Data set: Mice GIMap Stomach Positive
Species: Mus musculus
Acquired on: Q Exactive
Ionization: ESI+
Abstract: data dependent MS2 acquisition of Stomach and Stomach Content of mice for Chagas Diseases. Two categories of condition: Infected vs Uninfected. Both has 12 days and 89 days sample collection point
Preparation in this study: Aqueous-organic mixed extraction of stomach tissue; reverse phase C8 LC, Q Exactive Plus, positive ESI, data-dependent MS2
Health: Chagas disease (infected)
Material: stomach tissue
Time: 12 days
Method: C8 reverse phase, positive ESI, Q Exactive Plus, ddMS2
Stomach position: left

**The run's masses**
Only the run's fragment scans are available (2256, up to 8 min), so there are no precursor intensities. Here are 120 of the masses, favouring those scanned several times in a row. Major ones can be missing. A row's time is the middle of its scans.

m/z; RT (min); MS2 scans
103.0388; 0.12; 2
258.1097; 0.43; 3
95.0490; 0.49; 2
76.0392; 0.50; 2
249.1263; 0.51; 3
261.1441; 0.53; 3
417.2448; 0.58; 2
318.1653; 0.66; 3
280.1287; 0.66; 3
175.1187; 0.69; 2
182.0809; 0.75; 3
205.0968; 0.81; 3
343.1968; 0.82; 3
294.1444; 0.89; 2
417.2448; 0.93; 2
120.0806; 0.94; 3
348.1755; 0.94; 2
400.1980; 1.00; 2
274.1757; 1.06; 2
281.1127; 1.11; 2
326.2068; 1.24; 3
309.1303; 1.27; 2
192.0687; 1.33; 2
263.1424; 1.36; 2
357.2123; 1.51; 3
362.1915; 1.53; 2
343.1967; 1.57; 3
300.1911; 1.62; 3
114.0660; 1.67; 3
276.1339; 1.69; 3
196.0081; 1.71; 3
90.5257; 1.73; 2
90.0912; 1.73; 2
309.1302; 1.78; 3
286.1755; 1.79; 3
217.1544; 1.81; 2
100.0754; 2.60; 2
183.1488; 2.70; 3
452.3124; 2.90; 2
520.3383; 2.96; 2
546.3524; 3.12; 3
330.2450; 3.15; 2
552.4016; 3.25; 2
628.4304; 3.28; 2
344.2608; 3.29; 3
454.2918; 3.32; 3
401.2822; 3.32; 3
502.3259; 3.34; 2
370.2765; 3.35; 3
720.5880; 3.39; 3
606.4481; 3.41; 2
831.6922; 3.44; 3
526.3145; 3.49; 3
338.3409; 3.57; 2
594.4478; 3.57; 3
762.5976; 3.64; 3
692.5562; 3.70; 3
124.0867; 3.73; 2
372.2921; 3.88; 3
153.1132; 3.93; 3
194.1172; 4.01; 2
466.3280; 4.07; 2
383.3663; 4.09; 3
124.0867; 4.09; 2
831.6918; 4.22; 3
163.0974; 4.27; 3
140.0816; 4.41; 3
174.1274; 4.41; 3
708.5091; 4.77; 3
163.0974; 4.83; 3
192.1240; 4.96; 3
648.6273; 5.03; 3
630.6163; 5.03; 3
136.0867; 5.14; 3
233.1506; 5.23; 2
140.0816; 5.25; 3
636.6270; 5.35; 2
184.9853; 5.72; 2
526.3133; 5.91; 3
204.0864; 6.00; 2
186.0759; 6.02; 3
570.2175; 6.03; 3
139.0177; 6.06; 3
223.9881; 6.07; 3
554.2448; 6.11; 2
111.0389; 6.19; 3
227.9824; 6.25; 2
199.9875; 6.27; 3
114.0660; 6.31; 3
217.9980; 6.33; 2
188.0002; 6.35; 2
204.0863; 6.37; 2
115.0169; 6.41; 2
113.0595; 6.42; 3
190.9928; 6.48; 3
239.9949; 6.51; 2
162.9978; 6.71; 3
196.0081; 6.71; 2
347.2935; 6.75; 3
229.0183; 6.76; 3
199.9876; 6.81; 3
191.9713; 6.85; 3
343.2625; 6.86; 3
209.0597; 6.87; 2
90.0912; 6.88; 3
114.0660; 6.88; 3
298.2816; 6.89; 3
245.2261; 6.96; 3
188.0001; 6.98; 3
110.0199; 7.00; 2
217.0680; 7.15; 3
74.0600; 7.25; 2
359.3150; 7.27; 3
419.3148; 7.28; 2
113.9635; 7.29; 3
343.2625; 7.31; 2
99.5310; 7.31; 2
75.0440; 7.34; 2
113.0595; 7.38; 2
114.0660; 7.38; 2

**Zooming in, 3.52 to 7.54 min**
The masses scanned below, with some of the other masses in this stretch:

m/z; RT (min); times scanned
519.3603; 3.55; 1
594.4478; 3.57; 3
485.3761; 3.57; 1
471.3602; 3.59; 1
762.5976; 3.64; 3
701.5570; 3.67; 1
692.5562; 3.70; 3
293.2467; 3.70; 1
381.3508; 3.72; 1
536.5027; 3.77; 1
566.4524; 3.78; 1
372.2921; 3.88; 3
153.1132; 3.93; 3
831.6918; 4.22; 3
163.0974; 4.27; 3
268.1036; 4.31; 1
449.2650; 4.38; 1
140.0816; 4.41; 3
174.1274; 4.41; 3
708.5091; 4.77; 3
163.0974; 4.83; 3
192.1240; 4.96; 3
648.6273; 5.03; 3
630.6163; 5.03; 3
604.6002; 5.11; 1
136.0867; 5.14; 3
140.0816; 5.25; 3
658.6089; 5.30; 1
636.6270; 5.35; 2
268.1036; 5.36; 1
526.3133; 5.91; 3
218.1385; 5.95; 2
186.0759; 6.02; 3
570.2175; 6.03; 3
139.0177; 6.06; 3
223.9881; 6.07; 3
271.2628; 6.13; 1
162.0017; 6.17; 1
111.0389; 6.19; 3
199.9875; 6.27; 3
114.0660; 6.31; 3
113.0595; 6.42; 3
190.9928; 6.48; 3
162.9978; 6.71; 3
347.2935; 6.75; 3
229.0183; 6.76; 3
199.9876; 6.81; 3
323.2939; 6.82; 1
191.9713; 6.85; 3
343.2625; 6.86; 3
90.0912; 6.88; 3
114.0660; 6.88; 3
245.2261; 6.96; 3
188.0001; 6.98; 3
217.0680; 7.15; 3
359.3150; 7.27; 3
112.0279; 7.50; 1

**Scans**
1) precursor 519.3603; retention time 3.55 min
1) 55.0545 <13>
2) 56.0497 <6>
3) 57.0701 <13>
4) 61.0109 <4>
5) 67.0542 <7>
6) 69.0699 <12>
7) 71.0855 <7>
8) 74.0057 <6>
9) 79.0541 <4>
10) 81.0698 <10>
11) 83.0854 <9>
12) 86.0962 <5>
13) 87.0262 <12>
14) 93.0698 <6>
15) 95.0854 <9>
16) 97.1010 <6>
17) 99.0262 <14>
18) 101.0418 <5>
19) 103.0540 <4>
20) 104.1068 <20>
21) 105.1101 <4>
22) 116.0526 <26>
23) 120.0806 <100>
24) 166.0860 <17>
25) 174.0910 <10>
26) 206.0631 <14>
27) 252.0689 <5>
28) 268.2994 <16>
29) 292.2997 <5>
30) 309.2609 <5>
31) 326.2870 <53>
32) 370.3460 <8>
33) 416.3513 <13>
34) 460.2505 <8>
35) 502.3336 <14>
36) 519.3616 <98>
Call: Ion C30H51N2O3S+, likely [M+H]+ of C30H50N2O3S; structure open.
Structure candidates for C30H50N2O3S [M+H]+, most likely first: CCCCCCCCCCCCCCCCCC1NC(C(=O)NC(Cc2ccccc2)C(=O)O)CS1 (in silico), p=21%; other, p=79%
Assigned peaks: 55.0545 C4H7+; 56.0497 C3H6N+; 57.0701 C4H9+; 61.0109 C2H5S+; 67.0542 C5H7+; 69.0699 C5H9+; 71.0855 C5H11+; 74.0057 C2H4NS+; 79.0541 C6H7+; 81.0698 C6H9+; 83.0854 C6H11+; 86.0962 C5H12N+; 87.0262 C4H7S+; 93.0698 C7H9+; 95.0854 C7H11+; 97.1010 C7H13+; 99.0262 C5H7S+; 101.0418 C5H9S+; 103.0540 C8H7+; 104.1068 C5H14NO+; 116.0526 C5H10NS+; 120.0806 C8H10N+; 166.0860 C9H12NO2+; 174.0910 C11H12NO+; 206.0631 C11H12NOS+; 252.0689 C12H14NO3S+; 268.2994 C18H38N+; 292.2997 C20H38N+; 309.2609 C20H37S+; 326.2870 C20H40NS+; 370.3460 C26H44N+; 416.3513 C27H46NO2+; 502.3336 C30H48NO3S+ loss of NH3; 519.3616 precursor

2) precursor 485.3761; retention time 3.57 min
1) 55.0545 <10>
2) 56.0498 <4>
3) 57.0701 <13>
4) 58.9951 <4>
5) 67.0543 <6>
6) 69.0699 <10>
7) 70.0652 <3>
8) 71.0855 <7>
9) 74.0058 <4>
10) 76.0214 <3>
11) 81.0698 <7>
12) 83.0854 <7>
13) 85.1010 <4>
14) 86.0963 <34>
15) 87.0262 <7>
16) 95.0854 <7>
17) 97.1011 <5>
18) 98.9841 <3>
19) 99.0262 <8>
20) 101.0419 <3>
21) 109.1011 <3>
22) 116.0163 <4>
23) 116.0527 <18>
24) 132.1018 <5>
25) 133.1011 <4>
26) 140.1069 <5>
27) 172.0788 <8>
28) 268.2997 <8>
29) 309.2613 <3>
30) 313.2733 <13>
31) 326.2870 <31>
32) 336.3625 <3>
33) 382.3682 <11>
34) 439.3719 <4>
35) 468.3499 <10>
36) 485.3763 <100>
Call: Ion C27H53N2O3S+, likely [M+H]+ of C27H52N2O3S; structure open.
Assigned peaks: 55.0545 C4H7+; 56.0498 C3H6N+; 57.0701 C4H9+; 58.9951 C2H3S+; 67.0543 C5H7+; 69.0699 C5H9+; 70.0652 C4H8N+; 71.0855 C5H11+; 74.0058 C2H4NS+; 76.0214 C2H6NS+; 81.0698 C6H9+; 83.0854 C6H11+; 85.1010 C6H13+; 86.0963 C5H12N+; 87.0262 C4H7S+; 95.0854 C7H11+; 97.1011 C7H13+; 99.0262 C5H7S+; 101.0419 C5H9S+; 109.1011 C8H13+; 116.0163 C4H6NOS+; 116.0527 C5H10NS+; 132.1018 C6H14NO2+; 133.1011 C10H13+; 140.1069 C8H14NO+; 172.0788 C8H14NOS+; 268.2997 C18H38N+; 309.2613 C20H37S+; 313.2733 C19H37O3+; 326.2870 C20H40NS+; 336.3625 C23H46N+; 382.3682 C24H48NO2+; 439.3719 C26H51N2OS+ loss of CH2O2; 468.3499 C27H50NO3S+ loss of NH3; 485.3763 precursor

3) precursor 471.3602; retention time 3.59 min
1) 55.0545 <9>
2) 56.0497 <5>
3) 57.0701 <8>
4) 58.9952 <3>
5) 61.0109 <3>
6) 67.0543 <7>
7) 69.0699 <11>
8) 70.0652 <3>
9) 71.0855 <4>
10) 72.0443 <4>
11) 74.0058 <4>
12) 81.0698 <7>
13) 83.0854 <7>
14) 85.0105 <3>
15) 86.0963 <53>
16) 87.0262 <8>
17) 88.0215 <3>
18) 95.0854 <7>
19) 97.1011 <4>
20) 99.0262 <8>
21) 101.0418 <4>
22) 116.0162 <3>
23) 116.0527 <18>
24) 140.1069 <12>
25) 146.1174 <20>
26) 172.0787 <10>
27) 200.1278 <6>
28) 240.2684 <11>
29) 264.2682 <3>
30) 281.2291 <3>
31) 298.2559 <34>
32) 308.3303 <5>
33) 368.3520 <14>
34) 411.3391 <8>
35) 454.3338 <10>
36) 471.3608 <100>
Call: Tentative composition C26H51N2O3S+.
Assigned peaks: 55.0545 C4H7+; 56.0497 C3H6N+; 57.0701 C4H9+; 58.9952 C2H3S+; 61.0109 C2H5S+; 67.0543 C5H7+; 69.0699 C5H9+; 70.0652 C4H8N+; 71.0855 C5H11+; 72.0443 C3H6NO+; 74.0058 C2H4NS+; 81.0698 C6H9+; 83.0854 C6H11+; 85.0105 C4H5S+; 86.0963 C5H12N+; 87.0262 C4H7S+; 88.0215 C3H6NS+; 95.0854 C7H11+; 97.1011 C7H13+; 99.0262 C5H7S+; 101.0418 C5H9S+; 116.0162 C4H6NOS+; 116.0527 C5H10NS+; 140.1069 C8H14NO+; 146.1174 C7H16NO2+; 172.0787 C8H14NOS+; 200.1278 C10H18NO3+; 240.2684 C16H34N+; 264.2682 C18H34N+; 281.2291 C18H33S+; 298.2559 C18H36NS+; 308.3303 C21H42N+; 368.3520 C23H46NO2+; 411.3391 C24H47N2OS+ loss of C2H4O2; 454.3338 C26H48NO3S+ loss of NH3; 471.3608 precursor

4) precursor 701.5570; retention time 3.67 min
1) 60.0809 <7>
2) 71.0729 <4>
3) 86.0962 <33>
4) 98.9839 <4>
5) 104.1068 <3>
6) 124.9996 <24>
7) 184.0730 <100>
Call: Lipid: SM 34:2;O2 (C39H77N2O6P, [M+H]+). Sum composition; the individual chains are not resolved.
Assigned peaks: 60.0809 C3H10N+; 86.0962 C5H12N+; 124.9996 C2H6O4P+; 184.0730 C5H15NO4P+

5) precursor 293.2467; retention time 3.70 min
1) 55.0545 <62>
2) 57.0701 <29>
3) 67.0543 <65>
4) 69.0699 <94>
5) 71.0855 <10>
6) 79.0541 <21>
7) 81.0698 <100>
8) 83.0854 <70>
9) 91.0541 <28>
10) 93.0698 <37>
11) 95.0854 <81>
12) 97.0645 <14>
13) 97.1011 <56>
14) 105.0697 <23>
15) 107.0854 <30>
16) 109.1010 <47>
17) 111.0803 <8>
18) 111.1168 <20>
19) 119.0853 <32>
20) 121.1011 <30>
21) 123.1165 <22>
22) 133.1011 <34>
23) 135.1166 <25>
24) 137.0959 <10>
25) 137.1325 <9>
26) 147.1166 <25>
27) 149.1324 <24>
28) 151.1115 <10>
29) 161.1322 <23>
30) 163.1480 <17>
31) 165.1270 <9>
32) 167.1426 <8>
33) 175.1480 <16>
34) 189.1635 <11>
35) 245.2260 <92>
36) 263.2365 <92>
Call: Composition C19H33O2+; not identified further.
Structure candidates, most likely first: CCCCCCC(O)CC=CCCCCCCCC(=O)OCO as [M+H-2H2O]+ (in silico), p=11%; methyl (Z)-12-hydroxyoctadec-9-eneperoxoate, CCCCCCC(O)CC=CCCCCCCCC(=O)OOC as [M+H-2H2O]+, p=6%; hydroxymethyl (9Z,12Z)-octadeca-9,12-dienoate, CCCCCC=CCC=CCCCCCCCC(=O)OCO as [M+H-H2O]+, p=4%; 11-hydroxy-11-(2-pentylcyclopropyl)undec-9-enoic acid, CCCCCC1CC1C(O)C=CCCCCCCCC(=O)O as [M+H-H2O]+, p=3%; other, p=76%
Assigned peaks: 55.0545 C4H7+; 57.0701 C4H9+; 67.0543 C5H7+; 69.0699 C5H9+; 71.0855 C5H11+; 79.0541 C6H7+; 81.0698 C6H9+; 83.0854 C6H11+; 91.0541 C7H7+; 93.0698 C7H9+; 95.0854 C7H11+; 97.0645 C6H9O+; 97.1011 C7H13+; 105.0697 C8H9+; 107.0854 C8H11+; 109.1010 C8H13+; 111.0803 C7H11O+; 111.1168 C8H15+; 119.0853 C9H11+; 121.1011 C9H13+; 123.1165 C9H15+; 133.1011 C10H13+; 135.1166 C10H15+; 137.0959 C9H13O+; 137.1325 C10H17+; 147.1166 C11H15+; 149.1324 C11H17+; 151.1115 C10H15O+; 161.1322 C12H17+; 163.1480 C12H19+; 165.1270 C11H17O+; 167.1426 C11H19O+; 175.1480 C13H19+; 189.1635 C14H21+; 245.2260 C18H29+ loss of CH4O2; 263.2365 C18H31O+ loss of CH2O

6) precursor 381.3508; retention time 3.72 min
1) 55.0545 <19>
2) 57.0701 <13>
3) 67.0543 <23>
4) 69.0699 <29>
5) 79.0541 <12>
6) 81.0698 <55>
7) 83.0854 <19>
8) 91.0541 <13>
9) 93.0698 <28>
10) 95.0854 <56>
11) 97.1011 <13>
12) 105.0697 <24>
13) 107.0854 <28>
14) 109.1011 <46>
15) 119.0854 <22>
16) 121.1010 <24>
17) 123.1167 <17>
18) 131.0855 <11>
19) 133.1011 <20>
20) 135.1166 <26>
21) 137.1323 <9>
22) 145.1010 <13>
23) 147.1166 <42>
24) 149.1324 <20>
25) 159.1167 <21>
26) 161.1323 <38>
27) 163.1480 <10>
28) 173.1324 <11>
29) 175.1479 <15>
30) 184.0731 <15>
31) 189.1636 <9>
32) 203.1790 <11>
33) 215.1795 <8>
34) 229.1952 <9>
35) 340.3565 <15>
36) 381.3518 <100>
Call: Formula only (level 4): ion C28H45+; adduct uncertain.
Assigned peaks: 55.0545 C4H7+; 57.0701 C4H9+; 67.0543 C5H7+; 69.0699 C5H9+; 79.0541 C6H7+; 81.0698 C6H9+; 83.0854 C6H11+; 91.0541 C7H7+; 93.0698 C7H9+; 95.0854 C7H11+; 97.1011 C7H13+; 105.0697 C8H9+; 107.0854 C8H11+; 109.1011 C8H13+; 119.0854 C9H11+; 121.1010 C9H13+; 123.1167 C9H15+; 131.0855 C10H11+; 133.1011 C10H13+; 135.1166 C10H15+; 137.1323 C10H17+; 145.1010 C11H13+; 147.1166 C11H15+; 149.1324 C11H17+; 159.1167 C12H15+; 161.1323 C12H17+; 163.1480 C12H19+; 173.1324 C13H17+; 175.1479 C13H19+; 189.1636 C14H21+; 203.1790 C15H23+; 215.1795 C16H23+; 229.1952 C17H25+; 381.3518 precursor

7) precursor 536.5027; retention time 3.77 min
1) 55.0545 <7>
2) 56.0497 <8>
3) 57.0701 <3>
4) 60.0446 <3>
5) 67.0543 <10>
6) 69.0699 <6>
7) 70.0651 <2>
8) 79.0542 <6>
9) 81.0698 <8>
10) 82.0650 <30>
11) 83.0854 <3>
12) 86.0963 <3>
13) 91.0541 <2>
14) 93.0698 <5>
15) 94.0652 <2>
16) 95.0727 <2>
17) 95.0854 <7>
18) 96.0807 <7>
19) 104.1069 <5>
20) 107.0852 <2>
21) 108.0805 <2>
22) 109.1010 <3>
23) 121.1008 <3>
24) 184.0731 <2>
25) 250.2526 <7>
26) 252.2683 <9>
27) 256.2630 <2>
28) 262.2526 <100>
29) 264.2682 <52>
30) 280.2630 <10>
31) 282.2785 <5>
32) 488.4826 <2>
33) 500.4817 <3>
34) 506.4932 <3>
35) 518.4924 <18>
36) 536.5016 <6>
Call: Fragments are those of a ceramide. Mass fits Cer 34:2;O2, C34H65NO3, as [M+H]+.
Assigned peaks: 55.0545 C4H7+; 56.0497 C3H6N+; 67.0543 C5H7+; 69.0699 C5H9+; 79.0542 C6H7+; 81.0698 C6H9+; 82.0650 C5H8N+; 93.0698 C7H9+; 95.0854 C7H11+; 96.0807 C6H10N+; 250.2526 C17H32N+; 252.2683 C17H34N+; 262.2526 C18H32N+; 264.2682 C18H34N+; 280.2630 C18H34NO+; 282.2785 C18H36NO+; 518.4924 C34H64NO2+ loss of H2O; 536.5016 precursor

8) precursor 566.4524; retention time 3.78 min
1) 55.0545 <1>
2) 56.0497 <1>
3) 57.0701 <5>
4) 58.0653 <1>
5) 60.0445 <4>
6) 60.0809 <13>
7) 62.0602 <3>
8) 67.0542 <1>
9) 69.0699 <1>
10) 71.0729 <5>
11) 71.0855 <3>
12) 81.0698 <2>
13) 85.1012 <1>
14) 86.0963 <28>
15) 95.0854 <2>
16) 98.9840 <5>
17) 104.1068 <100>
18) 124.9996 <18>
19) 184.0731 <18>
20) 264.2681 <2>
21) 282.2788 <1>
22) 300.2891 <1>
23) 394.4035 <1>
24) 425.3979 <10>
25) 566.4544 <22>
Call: Ion C30H65NO6P+, likely [M+H]+ of C30H64NO6P; structure open.
Assigned peaks: 57.0701 C4H9+; 60.0809 C3H10N+; 86.0963 C5H12N+; 98.9840 H4O4P+; 104.1068 C5H14NO+; 124.9996 C2H6O4P+; 184.0731 C5H15NO4P+; 425.3979 C27H53O3+; 566.4544 precursor

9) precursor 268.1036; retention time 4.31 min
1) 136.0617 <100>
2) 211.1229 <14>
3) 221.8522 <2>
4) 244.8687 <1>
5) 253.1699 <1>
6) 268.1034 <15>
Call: Ion C10H14N5O4+, likely [M+H]+ of C10H13N5O4; structure open.
Structure candidates for C10H13N5O4 [M+H]+, most likely first: 2-(6-aminopurin-9-yl)-5-methoxyoxolane-3,4-diol, COC1OC(n2cnc3c(N)ncnc32)C(O)C1O, p=18%; 2-(hydroxymethyl)-5-(2-imino-1H-purin-9-yl)oxolane-3,4-diol, N=c1nc2c(c[nH]1)ncn2C1OC(CO)C(O)C1O, p=10%; Adenosine, Nc1ncnc2c1ncn2C1OC(CO)C(O)C1O, p=8%; other, p=64%
Assigned peaks: 136.0617 C5H6N5+; 268.1034 precursor

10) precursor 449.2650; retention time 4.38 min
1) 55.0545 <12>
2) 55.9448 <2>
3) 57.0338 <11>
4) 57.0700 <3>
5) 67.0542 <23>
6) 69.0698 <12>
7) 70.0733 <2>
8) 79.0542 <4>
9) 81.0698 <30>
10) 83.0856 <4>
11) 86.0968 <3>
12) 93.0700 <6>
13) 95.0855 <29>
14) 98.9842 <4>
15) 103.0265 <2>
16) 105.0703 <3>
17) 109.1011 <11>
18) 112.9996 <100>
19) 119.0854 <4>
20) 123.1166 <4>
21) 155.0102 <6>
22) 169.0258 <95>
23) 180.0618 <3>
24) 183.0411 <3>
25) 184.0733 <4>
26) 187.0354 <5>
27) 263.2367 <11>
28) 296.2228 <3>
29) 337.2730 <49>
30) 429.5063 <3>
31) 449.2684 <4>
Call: Ion C22H42O7P+, likely [M+H]+ of C22H41O7P; structure open.
Structure candidates for C22H41O7P [M+H]+, most likely first: CCCCCC=CCC=CCCCCCCCC(=O)OCC(O)COP(=O)(O)OC, p=51%; CCCCCC=CCC=CCCCCCCCC(=O)OC(CO)COP(=O)(O)OC (in silico), p=4%; other, p=45%
Assigned peaks: 55.0545 C4H7+; 57.0338 C3H5O+; 67.0542 C5H7+; 69.0698 C5H9+; 81.0698 C6H9+; 93.0700 C7H9+; 95.0855 C7H11+; 98.9842 H4O4P+; 109.1011 C8H13+; 112.9996 CH6O4P+; 119.0854 C9H11+; 155.0102 C3H8O5P+; 169.0258 C4H10O5P+; 187.0354 C4H12O6P+; 263.2367 C18H31O+; 337.2730 C21H37O3+; 449.2684 precursor

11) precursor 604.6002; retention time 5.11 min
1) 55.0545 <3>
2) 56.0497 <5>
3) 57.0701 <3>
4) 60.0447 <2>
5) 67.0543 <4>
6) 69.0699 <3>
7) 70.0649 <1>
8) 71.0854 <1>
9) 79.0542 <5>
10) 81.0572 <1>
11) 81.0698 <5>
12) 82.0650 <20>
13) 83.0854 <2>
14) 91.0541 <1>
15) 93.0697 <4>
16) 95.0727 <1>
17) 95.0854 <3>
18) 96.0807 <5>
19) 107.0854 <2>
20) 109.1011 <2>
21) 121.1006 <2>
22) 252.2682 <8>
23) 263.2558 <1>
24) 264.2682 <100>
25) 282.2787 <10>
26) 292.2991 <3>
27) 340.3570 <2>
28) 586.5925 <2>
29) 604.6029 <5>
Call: ceramide; Cer 18:1;O2/22:0; C40H79NO3; [M+H-H2O]+. Double-bond positions are not determined.
Assigned peaks: 56.0497 C3H6N+; 67.0543 C5H7+; 79.0542 C6H7+; 81.0698 C6H9+; 82.0650 C5H8N+; 93.0697 C7H9+; 96.0807 C6H10N+; 252.2682 C17H34N+; 264.2682 C18H34N+; 282.2787 C18H36NO+; 604.6029 precursor

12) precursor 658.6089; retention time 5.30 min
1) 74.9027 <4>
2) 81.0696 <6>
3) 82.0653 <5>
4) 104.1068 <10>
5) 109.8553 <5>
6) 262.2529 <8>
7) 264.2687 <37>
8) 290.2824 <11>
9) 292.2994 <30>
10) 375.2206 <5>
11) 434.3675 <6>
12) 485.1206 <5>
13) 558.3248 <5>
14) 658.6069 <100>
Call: Tentatively the lipid Cer 41:1;O2 (C41H81NO3, [M+Na]+). This ion alone may not settle the call.
Assigned peaks: 81.0696 C6H9+; 82.0653 C5H8N+; 104.1068 C5H14NO+; 262.2529 C18H32N+; 264.2687 C18H34N+; 292.2994 C20H38N+; 658.6069 precursor

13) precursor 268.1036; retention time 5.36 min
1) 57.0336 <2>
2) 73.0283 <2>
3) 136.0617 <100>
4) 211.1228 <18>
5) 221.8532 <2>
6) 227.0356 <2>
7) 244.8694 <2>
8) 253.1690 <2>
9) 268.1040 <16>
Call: [M+H]+ of C10H13N5O4; a weak lead is Adenosine, Nc1ncnc2c1ncn2C1OC(CO)C(O)C1O or something close to it.
Structure candidates for C10H13N5O4 [M+H]+, most likely first: Adenosine, Nc1ncnc2c1ncn2C1OC(CO)C(O)C1O, p=48%; 2-(6-aminopurin-9-yl)oxane-3,4,5-triol, Nc1ncnc2c1ncn2C1OCC(O)C(O)C1O, p=6%; 2-(6-aminopurin-9-yl)-5-methoxyoxolane-3,4-diol, COC1OC(n2cnc3c(N)ncnc32)C(O)C1O, p=4%; other, p=42%
Assigned peaks: 136.0617 C5H6N5+; 268.1040 precursor

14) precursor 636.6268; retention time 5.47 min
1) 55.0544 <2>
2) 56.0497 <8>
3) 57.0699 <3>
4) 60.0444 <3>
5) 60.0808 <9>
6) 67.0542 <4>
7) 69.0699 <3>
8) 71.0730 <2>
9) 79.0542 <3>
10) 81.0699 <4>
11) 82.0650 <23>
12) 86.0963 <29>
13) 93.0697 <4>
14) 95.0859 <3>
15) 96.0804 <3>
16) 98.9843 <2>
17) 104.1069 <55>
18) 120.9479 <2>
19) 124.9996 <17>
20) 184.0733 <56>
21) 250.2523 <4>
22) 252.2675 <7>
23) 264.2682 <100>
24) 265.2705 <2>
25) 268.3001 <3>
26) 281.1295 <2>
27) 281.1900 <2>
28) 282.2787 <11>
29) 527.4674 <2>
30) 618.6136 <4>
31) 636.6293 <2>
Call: Comes out with scan 12, and together they fit one molecule, C41H81NO3, as [M+Na]+ there and [M+H]+ here. Cer 18:1;O2/23:0, C41H81NO3, [M+H]+; ceramide by its class-specific fragments. Double-bond positions are not determined.
Assigned peaks: 56.0497 C3H6N+; 82.0650 C5H8N+; 250.2523 C17H32N+; 252.2675 C17H34N+; 264.2682 C18H34N+; 282.2787 C18H36NO+; 636.6293 precursor

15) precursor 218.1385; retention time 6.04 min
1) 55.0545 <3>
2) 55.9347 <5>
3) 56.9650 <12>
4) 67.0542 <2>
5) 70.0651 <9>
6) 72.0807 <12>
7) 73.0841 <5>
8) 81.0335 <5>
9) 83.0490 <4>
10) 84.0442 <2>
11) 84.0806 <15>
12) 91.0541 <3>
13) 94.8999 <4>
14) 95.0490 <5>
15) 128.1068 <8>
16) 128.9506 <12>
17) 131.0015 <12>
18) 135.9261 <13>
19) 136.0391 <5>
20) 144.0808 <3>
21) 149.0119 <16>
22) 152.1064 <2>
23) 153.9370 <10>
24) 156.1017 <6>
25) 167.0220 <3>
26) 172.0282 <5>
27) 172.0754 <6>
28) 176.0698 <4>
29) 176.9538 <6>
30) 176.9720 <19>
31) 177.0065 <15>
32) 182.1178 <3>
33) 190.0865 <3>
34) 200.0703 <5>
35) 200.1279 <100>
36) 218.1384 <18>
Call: Composition C10H20NO4+; not identified further.
Assigned peaks: 70.0651 C4H8N+; 72.0807 C4H10N+; 81.0335 C5H5O+; 84.0806 C5H10N+; 95.0490 C6H7O+; 128.1068 C7H14NO+ loss of C3H6O3; 156.1017 C8H14NO2+ loss of C2H6O2; 200.1279 C10H18NO3+ loss of H2O; 218.1384 precursor

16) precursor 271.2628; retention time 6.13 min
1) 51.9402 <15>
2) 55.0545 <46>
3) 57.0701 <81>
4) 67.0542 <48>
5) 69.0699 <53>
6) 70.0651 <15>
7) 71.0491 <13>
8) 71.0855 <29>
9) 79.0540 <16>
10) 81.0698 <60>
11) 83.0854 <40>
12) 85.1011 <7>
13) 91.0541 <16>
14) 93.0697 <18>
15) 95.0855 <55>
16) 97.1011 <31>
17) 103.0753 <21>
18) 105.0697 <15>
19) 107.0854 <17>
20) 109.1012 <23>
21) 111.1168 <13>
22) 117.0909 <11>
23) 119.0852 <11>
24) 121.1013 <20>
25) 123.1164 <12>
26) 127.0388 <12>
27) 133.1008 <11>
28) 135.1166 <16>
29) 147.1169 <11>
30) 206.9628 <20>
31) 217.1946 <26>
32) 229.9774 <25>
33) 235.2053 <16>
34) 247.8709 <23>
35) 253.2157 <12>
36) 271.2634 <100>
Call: By mass alone: 117.0909 C6H13O2+, 111.1168 C8H15+, 103.0753 C5H11O2+, 97.1011 C7H13+, 85.1011 C6H13+, 83.0854 C6H11+, 71.0855 C5H11+, 71.0491 C4H7O+, 70.0651 C4H8N+, 69.0699 C5H9+, 67.0542 C5H7+, 57.0701 C4H9+, 55.0545 C4H7+. Commonly read as 70.0651 (proline immonium), though other structures fit.

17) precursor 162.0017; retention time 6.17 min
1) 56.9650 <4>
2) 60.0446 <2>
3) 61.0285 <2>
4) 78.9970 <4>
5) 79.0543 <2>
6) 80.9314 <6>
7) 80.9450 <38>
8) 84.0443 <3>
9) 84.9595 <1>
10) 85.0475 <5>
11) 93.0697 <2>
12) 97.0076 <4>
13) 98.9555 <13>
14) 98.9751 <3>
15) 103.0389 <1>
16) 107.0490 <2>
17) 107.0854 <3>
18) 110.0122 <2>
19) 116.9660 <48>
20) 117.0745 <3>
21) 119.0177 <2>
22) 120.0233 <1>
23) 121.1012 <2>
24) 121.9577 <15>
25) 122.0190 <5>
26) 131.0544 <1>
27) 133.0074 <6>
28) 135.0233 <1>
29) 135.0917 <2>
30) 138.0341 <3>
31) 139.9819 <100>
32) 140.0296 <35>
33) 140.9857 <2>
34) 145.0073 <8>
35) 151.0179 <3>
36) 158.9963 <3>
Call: Likely inorganic or metal-containing ion.

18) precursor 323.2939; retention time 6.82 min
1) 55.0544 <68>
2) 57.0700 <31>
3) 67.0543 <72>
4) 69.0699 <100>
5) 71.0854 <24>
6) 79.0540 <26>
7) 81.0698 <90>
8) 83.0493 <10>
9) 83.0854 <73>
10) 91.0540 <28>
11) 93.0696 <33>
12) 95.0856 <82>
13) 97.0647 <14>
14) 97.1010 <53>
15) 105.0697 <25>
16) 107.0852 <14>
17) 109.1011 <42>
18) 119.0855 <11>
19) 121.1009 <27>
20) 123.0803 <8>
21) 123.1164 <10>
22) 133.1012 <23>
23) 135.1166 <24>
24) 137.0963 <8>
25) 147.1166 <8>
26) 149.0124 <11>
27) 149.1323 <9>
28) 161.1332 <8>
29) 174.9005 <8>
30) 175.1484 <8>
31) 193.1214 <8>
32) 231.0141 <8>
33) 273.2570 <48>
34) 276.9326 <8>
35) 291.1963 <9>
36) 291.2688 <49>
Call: Composition C21H39O2+; not identified further.
Assigned peaks: 55.0544 C4H7+; 57.0700 C4H9+; 67.0543 C5H7+; 69.0699 C5H9+; 71.0854 C5H11+; 79.0540 C6H7+; 81.0698 C6H9+; 83.0493 C5H7O+; 83.0854 C6H11+; 91.0540 C7H7+; 93.0696 C7H9+; 95.0856 C7H11+; 97.0647 C6H9O+; 97.1010 C7H13+; 105.0697 C8H9+; 107.0852 C8H11+; 109.1011 C8H13+; 119.0855 C9H11+; 121.1009 C9H13+; 123.0803 C8H11O+; 123.1164 C9H15+; 133.1012 C10H13+; 135.1166 C10H15+; 137.0963 C9H13O+; 147.1166 C11H15+; 149.1323 C11H17+; 161.1332 C12H17+; 175.1484 C13H19+; 273.2570 C20H33+; 291.2688 C20H35O+ loss of CH4O

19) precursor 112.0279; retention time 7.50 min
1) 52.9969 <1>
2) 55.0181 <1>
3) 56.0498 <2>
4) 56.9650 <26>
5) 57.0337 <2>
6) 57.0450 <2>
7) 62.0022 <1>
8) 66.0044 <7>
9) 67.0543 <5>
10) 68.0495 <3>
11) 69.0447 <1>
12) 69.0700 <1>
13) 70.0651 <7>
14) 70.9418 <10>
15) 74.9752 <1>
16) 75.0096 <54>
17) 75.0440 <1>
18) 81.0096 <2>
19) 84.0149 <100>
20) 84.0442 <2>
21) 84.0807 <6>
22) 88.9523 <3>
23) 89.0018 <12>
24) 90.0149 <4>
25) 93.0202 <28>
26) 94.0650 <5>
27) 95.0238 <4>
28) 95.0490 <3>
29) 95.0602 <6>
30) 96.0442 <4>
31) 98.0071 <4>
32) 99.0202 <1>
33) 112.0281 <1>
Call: Unknown.

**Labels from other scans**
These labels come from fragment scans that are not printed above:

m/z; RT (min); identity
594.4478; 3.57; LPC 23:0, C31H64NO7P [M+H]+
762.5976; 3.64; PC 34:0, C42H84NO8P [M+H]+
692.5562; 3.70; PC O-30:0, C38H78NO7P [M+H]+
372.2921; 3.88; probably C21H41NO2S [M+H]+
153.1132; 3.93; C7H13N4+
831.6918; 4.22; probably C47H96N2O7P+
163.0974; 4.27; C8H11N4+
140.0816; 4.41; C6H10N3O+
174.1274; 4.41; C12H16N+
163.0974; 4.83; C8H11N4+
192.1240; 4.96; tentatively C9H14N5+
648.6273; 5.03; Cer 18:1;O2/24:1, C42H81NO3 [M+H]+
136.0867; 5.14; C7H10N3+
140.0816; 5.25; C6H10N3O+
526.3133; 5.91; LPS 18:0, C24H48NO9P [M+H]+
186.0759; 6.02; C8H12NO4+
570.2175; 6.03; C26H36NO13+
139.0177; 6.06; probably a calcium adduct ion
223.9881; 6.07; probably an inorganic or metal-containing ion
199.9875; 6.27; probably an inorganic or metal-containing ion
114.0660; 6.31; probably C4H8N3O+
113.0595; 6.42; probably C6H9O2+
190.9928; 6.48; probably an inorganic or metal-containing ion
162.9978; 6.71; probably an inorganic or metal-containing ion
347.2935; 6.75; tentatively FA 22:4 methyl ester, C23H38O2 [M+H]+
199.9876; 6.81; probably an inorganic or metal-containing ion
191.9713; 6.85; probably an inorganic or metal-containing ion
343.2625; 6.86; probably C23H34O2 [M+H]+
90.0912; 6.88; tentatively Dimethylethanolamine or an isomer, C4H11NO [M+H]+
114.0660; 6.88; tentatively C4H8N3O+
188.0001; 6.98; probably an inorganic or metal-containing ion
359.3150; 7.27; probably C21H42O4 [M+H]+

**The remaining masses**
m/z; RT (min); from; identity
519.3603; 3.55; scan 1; probably C30H50N2O3S [M+H]+
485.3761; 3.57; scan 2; probably C27H52N2O3S [M+H]+
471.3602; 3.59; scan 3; tentatively C26H51N2O3S+
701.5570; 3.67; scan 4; SM 34:2;O2, C39H77N2O6P [M+H]+
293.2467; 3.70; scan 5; C19H33O2+
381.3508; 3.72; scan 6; C28H45+
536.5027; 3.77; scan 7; Cer 34:2;O2, C34H65NO3 [M+H]+
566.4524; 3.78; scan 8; probably C30H64NO6P [M+H]+
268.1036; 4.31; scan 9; probably C10H13N5O4 [M+H]+
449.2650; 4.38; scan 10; probably C22H41O7P [M+H]+
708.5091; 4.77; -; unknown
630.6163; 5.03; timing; probably [M+H-H2O]+ of the molecule that gives 648.6273 (Cer 18:1;O2/24:1)
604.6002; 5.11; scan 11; Cer 18:1;O2/22:0, C40H79NO3 [M+H-H2O]+
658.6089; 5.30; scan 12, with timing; probably [M+Na]+ of the molecule that gives 636.6270 (Cer 18:1;O2/23:0)
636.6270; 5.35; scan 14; Cer 18:1;O2/23:0, C41H81NO3 [M+H]+
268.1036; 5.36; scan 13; tentatively Adenosine or an isomer, C10H13N5O4 [M+H]+
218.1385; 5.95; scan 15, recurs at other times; C10H20NO4+ (perhaps background, or a peak's tail)
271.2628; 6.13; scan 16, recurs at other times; unknown (perhaps background, or a peak's tail)
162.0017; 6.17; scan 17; probably an inorganic or metal-containing ion
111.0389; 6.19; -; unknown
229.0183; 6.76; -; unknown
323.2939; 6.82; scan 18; C21H39O2+
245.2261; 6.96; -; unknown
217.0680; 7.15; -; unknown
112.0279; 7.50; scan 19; unknown

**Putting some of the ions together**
- At 5.03 min, 2 masses probably come from one molecule, Cer 18:1;O2/24:1 (C42H81NO3): 648.6273 [M+H]+ and 630.6163 [M+H-H2O]+.
- At 5.35 min, 2 masses probably come from one molecule, Cer 18:1;O2/23:0 (C41H81NO3): 636.6270 [M+H]+ and 658.6089 [M+Na]+.